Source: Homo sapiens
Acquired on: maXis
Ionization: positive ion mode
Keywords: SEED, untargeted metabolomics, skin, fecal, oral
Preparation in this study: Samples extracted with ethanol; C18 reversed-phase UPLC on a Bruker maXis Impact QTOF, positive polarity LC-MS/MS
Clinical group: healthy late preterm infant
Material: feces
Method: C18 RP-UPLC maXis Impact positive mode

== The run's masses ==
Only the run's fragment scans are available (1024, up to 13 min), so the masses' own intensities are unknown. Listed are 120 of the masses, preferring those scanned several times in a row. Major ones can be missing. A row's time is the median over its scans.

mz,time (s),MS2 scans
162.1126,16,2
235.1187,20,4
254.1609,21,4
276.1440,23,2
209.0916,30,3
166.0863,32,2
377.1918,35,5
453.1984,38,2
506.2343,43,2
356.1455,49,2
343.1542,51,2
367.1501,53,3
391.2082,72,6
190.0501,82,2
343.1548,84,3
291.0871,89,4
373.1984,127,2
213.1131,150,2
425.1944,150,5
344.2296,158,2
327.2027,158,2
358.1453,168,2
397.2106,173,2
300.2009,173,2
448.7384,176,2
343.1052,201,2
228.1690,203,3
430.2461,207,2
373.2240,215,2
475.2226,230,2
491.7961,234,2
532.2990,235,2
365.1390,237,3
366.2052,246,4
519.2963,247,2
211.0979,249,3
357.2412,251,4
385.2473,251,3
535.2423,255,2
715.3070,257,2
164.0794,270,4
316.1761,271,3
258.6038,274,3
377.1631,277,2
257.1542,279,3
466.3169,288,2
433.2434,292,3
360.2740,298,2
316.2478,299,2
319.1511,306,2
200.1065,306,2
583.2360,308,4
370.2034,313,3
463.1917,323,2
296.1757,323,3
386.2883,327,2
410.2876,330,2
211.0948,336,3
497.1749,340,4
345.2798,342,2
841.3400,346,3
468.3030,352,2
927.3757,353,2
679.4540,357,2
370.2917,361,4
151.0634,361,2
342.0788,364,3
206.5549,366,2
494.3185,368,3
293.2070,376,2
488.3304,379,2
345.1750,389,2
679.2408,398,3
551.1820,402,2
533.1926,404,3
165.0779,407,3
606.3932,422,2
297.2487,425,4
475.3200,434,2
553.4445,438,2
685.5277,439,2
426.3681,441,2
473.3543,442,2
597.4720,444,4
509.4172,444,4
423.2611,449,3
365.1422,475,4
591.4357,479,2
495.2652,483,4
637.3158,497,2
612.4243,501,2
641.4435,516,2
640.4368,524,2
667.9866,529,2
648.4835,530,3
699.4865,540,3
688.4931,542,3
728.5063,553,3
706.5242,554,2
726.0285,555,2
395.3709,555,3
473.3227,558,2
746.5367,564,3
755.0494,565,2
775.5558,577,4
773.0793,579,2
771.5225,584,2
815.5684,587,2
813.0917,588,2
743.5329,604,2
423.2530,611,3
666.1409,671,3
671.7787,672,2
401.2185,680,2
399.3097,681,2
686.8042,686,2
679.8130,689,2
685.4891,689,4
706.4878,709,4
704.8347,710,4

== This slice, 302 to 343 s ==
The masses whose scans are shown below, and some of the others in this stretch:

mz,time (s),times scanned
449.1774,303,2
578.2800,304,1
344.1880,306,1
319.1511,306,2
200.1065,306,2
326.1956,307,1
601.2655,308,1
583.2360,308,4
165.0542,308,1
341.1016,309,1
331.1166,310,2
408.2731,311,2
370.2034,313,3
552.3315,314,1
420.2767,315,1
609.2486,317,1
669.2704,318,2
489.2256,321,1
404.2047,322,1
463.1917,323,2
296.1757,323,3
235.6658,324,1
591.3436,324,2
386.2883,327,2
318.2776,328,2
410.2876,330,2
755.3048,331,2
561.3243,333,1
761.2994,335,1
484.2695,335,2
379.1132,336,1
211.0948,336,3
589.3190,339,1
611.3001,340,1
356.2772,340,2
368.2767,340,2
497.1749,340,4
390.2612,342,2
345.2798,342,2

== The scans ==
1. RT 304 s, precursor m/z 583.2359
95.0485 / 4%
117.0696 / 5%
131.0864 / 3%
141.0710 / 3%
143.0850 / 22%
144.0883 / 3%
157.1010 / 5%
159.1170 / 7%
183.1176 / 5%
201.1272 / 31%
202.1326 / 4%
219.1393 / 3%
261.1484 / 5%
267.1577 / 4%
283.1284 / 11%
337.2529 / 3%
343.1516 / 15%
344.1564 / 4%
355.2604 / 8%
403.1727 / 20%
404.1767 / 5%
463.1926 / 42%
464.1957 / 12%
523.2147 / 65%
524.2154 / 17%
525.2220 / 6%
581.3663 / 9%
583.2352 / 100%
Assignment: Best ion formula, uncertain: C26H40NaO13+. (p = 0.58).
Peak formulas, by exact mass: 131.0864: C10H11+; 141.0710: C11H9+; 159.1170: C12H15+; 183.1176: C14H15+; 219.1393: C14H19O2+; 283.1284: C16H20NaO3+; 343.1516: C18H24NaO5+; 403.1727: C20H28NaO7+; 523.2147: C24H36NaO11+; 583.2352: precursor

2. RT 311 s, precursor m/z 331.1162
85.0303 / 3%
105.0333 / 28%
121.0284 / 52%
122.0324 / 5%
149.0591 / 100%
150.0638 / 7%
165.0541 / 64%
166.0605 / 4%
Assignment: Likely formula C18H18O6 ([M+H]+, ion C18H19O6+). (p = 0.77). Class: Benzene and substituted derivatives.
Peak formulas, by exact mass: 105.0333: C7H5O+; 121.0284: C7H5O2+; 149.0591: C9H9O2+; 165.0541: C9H9O3+
Chance of each structure for C18H18O6 [M+H]+: O=C(OCCOCCOC(=O)c1ccc(O)cc1)c1ccccc1 (in silico) 16%; O=C(OCCOCCOC(=O)c1ccccc1O)c1ccccc1 (in silico) 3%; not listed 81%

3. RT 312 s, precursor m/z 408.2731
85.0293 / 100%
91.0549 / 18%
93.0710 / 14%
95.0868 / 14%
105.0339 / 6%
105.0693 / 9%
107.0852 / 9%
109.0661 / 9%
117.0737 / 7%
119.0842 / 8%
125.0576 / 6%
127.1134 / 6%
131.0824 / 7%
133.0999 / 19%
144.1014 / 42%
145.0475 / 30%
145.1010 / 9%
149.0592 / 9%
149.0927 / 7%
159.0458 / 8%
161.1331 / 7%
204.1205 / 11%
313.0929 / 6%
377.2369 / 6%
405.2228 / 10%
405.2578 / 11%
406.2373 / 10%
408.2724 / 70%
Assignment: Best ion formula, uncertain: C23H38NO5+. This scan alone may not settle the call. (p = 0.72).
Peak formulas, by exact mass: 85.0293: C4H5O2+; 91.0549: C7H7+; 93.0710: C7H9+; 95.0868: C7H11+; 105.0339: C7H5O+; 105.0693: C8H9+; 107.0852: C8H11+; 109.0661: C7H9O+; 119.0842: C9H11+; 127.1134: C8H15O+; 133.0999: C10H13+; 144.1014: C7H14NO2+; 145.1010: C11H13+; 149.0592: C9H9O2+; 159.0458: C10H7O2+; 161.1331: C12H17+; 377.2369: C22H33O5+; 408.2724: precursor

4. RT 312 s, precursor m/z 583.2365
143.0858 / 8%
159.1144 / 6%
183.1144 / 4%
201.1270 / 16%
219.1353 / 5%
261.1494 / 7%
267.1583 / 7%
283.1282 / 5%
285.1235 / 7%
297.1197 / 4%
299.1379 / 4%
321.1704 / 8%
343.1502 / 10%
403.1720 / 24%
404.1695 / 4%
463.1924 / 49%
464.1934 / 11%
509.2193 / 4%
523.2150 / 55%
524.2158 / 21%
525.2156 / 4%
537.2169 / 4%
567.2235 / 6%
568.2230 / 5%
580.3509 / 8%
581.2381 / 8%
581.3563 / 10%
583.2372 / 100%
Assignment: Best ion formula, uncertain: C26H40NaO13+. (p = 0.58).
Peak formulas, by exact mass: 143.0858: C11H11+; 219.1353: C12H20NaO2+; 283.1282: C16H20NaO3+; 297.1197: C11H21O9+; 299.1379: C11H23O9+; 343.1502: C18H24NaO5+; 403.1720: C20H28NaO7+; 463.1924: C22H32NaO9+; 523.2150: C24H36NaO11+; 583.2372: precursor

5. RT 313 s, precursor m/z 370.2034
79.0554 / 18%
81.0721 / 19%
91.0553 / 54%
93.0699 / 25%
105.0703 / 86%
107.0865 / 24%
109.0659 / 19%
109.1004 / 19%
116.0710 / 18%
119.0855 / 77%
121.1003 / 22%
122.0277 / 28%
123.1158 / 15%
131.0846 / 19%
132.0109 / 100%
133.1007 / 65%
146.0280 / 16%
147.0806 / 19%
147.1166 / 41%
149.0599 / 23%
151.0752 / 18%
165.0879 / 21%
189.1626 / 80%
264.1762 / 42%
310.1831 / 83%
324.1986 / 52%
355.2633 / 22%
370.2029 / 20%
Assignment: Likely formula C19H31NO4S ([M+H]+, ion C19H32NO4S+). (p = 0.90). Class: Carboxylic acids and derivatives.
Peak formulas, by exact mass: 79.0554: C6H7+; 91.0553: C7H7+; 93.0699: C7H9+; 105.0703: C8H9+; 107.0865: C8H11+; 109.0659: C7H9O+; 109.1004: C8H13+; 116.0710: C5H10NO2+; 119.0855: C9H11+; 121.1003: C9H13+; 122.0277: C3H8NO2S+; 123.1158: C9H15+; 131.0846: C10H11+; 132.0109: C4H6NO2S+; 133.1007: C10H13+; 146.0280: C5H8NO2S+; 147.0806: C10H11O+; 147.1166: C11H15+; 149.0599: C9H9O2+; 151.0752: C9H11O2+; 189.1626: C14H21+; 310.1831: C17H28NO2S+; 324.1986: C18H30NO2S+; 370.2029: precursor

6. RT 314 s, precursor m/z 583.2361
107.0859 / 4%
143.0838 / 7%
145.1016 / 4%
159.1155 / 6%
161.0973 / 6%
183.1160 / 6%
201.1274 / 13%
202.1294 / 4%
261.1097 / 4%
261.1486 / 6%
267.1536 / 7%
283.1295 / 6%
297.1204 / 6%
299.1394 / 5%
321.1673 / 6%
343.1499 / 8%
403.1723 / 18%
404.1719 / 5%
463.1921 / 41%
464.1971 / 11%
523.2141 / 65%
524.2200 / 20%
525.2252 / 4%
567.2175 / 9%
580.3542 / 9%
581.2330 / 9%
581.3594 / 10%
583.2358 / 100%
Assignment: Best ion formula, uncertain: C26H40NaO13+. (p = 0.58).
Peak formulas, by exact mass: 107.0859: C8H11+; 145.1016: C11H13+; 161.0973: C11H13O+; 261.1097: C13H18NaO4+; 283.1295: C16H20NaO3+; 297.1204: C11H21O9+; 343.1499: C18H24NaO5+; 403.1723: C20H28NaO7+; 463.1921: C22H32NaO9+; 523.2141: C24H36NaO11+; 583.2358: precursor

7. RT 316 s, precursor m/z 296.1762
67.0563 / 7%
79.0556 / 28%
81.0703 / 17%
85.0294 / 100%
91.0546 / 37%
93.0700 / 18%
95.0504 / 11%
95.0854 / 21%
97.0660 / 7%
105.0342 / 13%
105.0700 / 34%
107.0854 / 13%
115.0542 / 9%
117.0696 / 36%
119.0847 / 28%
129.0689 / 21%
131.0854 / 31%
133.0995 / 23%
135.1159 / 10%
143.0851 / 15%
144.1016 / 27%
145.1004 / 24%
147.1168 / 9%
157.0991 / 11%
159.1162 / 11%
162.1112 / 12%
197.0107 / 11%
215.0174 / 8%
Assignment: By mass alone: 85.0294 C4H5O2+, 79.0556 C6H7+, 67.0563 C5H7+.

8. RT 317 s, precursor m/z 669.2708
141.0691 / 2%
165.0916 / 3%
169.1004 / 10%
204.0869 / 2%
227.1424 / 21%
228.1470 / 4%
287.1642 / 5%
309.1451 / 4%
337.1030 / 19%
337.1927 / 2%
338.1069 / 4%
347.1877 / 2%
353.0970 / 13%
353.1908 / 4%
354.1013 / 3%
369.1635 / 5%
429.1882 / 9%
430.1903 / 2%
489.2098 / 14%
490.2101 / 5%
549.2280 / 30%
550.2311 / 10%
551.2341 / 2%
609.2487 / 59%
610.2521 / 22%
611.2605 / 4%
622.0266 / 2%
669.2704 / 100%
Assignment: Best ion formula, uncertain: C30H46NaO15+. This scan alone may not settle the call. (p = 0.69).
Peak formulas, by exact mass: 165.0916: C10H13O2+; 309.1451: C18H22NaO3+; 429.1882: C22H30NaO7+; 489.2098: C24H34NaO9+; 549.2280: C26H38NaO11+; 609.2487: C28H42NaO13+; 669.2704: precursor

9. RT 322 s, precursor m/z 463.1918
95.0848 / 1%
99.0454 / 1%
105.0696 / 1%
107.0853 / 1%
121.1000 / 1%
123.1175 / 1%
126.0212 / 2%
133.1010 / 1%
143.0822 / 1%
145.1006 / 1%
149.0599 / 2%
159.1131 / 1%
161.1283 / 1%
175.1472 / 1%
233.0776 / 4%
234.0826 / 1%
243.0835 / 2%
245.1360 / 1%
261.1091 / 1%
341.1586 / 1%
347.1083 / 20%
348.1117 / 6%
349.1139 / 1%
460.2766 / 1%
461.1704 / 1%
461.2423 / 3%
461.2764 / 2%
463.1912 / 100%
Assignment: Best ion formula, uncertain: C22H32NaO9+. This scan alone may not settle the call. (p = 0.71).
Peak formulas, by exact mass: 99.0454: C5H7O2+; 123.1175: C9H15+; 149.0599: C9H9O2+; 233.0776: C11H14NaO4+; 261.1091: C13H18NaO4+; 347.1083: C16H20NaO7+; 463.1912: precursor

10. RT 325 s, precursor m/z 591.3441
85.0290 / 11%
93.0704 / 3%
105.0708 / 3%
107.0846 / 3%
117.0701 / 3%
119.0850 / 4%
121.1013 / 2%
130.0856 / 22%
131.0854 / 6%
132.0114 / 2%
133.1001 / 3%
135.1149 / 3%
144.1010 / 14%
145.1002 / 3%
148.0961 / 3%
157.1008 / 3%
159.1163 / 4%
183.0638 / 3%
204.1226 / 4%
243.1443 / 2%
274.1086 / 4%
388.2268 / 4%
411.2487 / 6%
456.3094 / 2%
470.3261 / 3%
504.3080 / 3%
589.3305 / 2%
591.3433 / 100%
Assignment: Likely formula C32H50N2O6S ([M+H]+, ion C32H51N2O6S+). (p = 0.76).
Peak formulas, by exact mass: 85.0290: C4H5O2+; 93.0704: C7H9+; 105.0708: C8H9+; 107.0846: C8H11+; 117.0701: C9H9+; 119.0850: C9H11+; 121.1013: C9H13+; 130.0856: C6H12NO2+; 131.0854: C10H11+; 132.0114: C4H6NO2S+; 133.1001: C10H13+; 135.1149: C5H15N2O2+; 144.1010: C7H14NO2+; 145.1002: C11H13+; 148.0961: C6H14NO3+; 157.1008: C12H13+; 159.1163: C12H15+; 204.1226: C9H18NO4+; 243.1443: C13H23O2S+; 456.3094: C28H42NO4+; 504.3080: C32H42NO4+; 591.3433: precursor

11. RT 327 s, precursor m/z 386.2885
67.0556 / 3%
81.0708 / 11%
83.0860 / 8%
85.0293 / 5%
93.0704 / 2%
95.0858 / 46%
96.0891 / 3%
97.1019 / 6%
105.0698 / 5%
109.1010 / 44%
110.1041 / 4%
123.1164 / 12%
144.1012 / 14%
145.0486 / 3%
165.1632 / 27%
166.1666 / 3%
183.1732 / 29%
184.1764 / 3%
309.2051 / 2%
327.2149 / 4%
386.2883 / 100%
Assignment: Likely formula C21H39NO5 ([M+H]+, ion C21H40NO5+). (p = 0.85).
Peak formulas, by exact mass: 67.0556: C5H7+; 81.0708: C6H9+; 83.0860: C6H11+; 85.0293: C4H5O2+; 95.0858: C7H11+; 97.1019: C7H13+; 105.0698: C8H9+; 109.1010: C8H13+; 123.1164: C9H15+; 144.1012: C7H14NO2+; 145.0486: C6H9O4+; 165.1632: C12H21+; 183.1732: C12H23O+; 327.2149: C18H31O5+; 386.2883: precursor

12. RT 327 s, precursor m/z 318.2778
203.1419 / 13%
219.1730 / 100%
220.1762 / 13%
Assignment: Composition C21H36NO+; not identified further. (p = 1.00).
Peak formulas, by exact mass: 203.1419: C14H19O+; 219.1730: C15H23O+

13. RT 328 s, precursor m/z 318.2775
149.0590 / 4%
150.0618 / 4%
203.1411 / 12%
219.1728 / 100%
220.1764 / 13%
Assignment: Formula candidates: C16H36N3O3+, score 0.22; C21H36NO+, score 0.20.

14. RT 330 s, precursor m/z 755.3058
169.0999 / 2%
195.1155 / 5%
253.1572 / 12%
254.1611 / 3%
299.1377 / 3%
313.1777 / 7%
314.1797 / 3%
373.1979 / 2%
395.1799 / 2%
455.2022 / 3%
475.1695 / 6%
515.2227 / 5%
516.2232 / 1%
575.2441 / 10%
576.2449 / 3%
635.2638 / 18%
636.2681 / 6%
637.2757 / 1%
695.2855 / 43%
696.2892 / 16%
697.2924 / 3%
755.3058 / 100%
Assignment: Neutral losses: C2H4O2 to 695.2855, C6H12O6 to 575.2441. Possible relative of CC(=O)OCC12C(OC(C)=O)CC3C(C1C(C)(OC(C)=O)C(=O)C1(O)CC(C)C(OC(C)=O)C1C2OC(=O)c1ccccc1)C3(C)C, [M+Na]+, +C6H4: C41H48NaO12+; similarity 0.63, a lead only.

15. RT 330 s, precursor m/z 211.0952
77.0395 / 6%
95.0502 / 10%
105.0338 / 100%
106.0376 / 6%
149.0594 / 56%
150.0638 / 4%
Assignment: [M+H]+ of C11H14O4, probably 2-(2-Hydroxyethoxy)ethyl benzoate, O=C(OCCOCCO)c1ccccc1. (p = 0.75). Class: Benzene and substituted derivatives.
Peak formulas, by exact mass: 77.0395: C6H5+ phenyl; 95.0502: C6H7O+; 105.0338: C7H5O+ benzoyl; 149.0594: C9H9O2+
Chance of each structure for C11H14O4 [M+H]+: 2-(2-Hydroxyethoxy)ethyl benzoate, O=C(OCCOCCO)c1ccccc1 75%; not listed 25%

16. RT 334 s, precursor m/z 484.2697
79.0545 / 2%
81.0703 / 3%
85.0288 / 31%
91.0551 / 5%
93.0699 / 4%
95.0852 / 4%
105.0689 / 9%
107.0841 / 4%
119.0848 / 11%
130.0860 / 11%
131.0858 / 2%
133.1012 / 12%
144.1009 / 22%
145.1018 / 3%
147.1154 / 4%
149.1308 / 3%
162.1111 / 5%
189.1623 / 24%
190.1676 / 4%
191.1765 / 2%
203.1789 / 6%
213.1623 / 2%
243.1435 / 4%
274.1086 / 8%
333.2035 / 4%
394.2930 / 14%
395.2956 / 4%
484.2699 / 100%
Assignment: Unassigned.

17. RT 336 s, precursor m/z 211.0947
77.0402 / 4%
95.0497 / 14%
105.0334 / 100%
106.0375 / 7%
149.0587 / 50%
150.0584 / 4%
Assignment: [M+H]+ of C11H14O4, probably 2-(2-Hydroxyethoxy)ethyl benzoate, O=C(OCCOCCO)c1ccccc1. (p = 0.75). Class: Benzene and substituted derivatives.
Peak formulas, by exact mass: 95.0497: C6H7O+; 105.0334: C7H5O+ benzoyl; 149.0587: C9H9O2+
Chance of each structure for C11H14O4 [M+H]+: 2-(2-Hydroxyethoxy)ethyl benzoate, O=C(OCCOCCO)c1ccccc1 75%; not listed 25%

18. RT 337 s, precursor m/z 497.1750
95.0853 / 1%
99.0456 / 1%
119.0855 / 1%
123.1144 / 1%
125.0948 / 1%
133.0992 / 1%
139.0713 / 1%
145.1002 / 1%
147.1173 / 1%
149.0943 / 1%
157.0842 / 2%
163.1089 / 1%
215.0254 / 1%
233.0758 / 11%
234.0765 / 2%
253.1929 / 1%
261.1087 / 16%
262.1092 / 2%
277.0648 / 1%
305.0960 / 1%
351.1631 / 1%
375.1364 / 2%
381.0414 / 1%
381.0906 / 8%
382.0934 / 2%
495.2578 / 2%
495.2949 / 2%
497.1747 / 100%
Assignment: Best ion formula, uncertain: C25H30NaO9+. This scan alone may not settle the call.

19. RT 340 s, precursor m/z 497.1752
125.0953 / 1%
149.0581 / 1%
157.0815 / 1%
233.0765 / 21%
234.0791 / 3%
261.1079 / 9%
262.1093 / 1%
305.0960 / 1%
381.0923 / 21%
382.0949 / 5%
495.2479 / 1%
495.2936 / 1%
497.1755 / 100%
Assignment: Best ion formula, uncertain: C25H30NaO9+. This scan alone may not settle the call. (p = 0.72).
Peak formulas, by exact mass: 261.1079: C13H18NaO4+; 381.0923: C19H18NaO7+; 497.1755: precursor

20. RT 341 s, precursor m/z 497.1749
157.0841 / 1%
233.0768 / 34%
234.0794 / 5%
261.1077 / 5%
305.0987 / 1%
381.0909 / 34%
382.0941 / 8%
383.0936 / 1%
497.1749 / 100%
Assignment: Best ion formula, uncertain: C25H30NaO9+. This scan alone may not settle the call.

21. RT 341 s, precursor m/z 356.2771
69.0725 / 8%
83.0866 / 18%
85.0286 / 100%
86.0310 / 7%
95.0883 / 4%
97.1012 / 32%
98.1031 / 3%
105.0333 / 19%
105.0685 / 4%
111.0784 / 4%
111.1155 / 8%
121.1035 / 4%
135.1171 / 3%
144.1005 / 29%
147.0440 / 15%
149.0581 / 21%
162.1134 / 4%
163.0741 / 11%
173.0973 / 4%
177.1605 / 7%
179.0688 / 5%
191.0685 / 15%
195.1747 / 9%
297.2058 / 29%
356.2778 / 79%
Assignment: Best ion formula, uncertain: C20H38NO4+. This scan alone may not settle the call. (p = 0.76).
Peak formulas, by exact mass: 83.0866: C6H11+; 85.0286: C4H5O2+; 97.1012: C7H13+; 105.0333: C7H5O+; 111.1155: C8H15+; 121.1035: C9H13+; 147.0440: C9H7O2+; 162.1134: C7H16NO3+; 163.0741: C10H11O2+; 195.1747: C13H23O+; 297.2058: C17H29O4+; 356.2778: precursor

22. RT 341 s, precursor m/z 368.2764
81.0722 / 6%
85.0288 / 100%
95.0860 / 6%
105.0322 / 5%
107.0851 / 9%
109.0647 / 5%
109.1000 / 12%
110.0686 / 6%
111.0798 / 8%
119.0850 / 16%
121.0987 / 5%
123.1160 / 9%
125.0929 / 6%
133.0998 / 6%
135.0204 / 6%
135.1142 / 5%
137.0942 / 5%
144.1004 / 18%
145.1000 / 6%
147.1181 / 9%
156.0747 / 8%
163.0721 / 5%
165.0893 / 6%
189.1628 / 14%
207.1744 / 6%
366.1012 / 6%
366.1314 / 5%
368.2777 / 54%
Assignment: Best ion formula, uncertain: C21H38NO4+. This scan alone may not settle the call. (p = 0.80).
Peak formulas, by exact mass: 85.0288: C4H5O2+; 95.0860: C7H11+; 105.0322: C7H5O+; 107.0851: C8H11+; 109.0647: C7H9O+; 109.1000: C8H13+; 111.0798: C7H11O+; 119.0850: C9H11+; 123.1160: C9H15+; 133.0998: C10H13+; 145.1000: C11H13+; 147.1181: C11H15+; 189.1628: C14H21+; 207.1744: C14H23O+; 368.2777: precursor

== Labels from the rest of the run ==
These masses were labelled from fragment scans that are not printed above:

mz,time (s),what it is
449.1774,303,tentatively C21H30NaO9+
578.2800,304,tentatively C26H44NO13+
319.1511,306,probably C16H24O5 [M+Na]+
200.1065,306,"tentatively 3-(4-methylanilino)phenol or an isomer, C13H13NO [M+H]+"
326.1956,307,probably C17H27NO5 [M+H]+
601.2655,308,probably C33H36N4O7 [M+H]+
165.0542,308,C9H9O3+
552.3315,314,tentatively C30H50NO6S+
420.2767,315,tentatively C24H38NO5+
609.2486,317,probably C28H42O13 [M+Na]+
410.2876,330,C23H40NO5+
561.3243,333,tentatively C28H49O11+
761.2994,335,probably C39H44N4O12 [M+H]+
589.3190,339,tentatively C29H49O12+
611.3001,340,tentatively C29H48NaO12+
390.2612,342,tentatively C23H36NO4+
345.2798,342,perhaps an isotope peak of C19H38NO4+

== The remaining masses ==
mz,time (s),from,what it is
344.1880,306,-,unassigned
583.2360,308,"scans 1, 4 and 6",tentatively C26H40NaO13+
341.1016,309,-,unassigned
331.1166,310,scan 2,probably C18H18O6 [M+H]+
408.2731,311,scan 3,tentatively C23H38NO5+
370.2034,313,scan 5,probably C19H31NO4S [M+H]+
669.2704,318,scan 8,tentatively C30H46NaO15+
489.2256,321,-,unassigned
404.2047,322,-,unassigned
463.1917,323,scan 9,tentatively C22H32NaO9+
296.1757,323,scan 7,unassigned
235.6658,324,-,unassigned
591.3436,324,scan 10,probably C32H50N2O6S [M+H]+
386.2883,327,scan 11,probably C21H39NO5 [M+H]+
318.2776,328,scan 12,C21H36NO+
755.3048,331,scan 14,unassigned
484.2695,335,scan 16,unassigned
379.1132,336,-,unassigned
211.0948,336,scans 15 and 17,"likely 2-(2-Hydroxyethoxy)ethyl benzoate, C11H14O4 [M+H]+, usually a lab contaminant"
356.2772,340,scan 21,tentatively C20H38NO4+
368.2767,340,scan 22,tentatively C21H38NO4+
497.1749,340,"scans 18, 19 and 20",tentatively C25H30NaO9+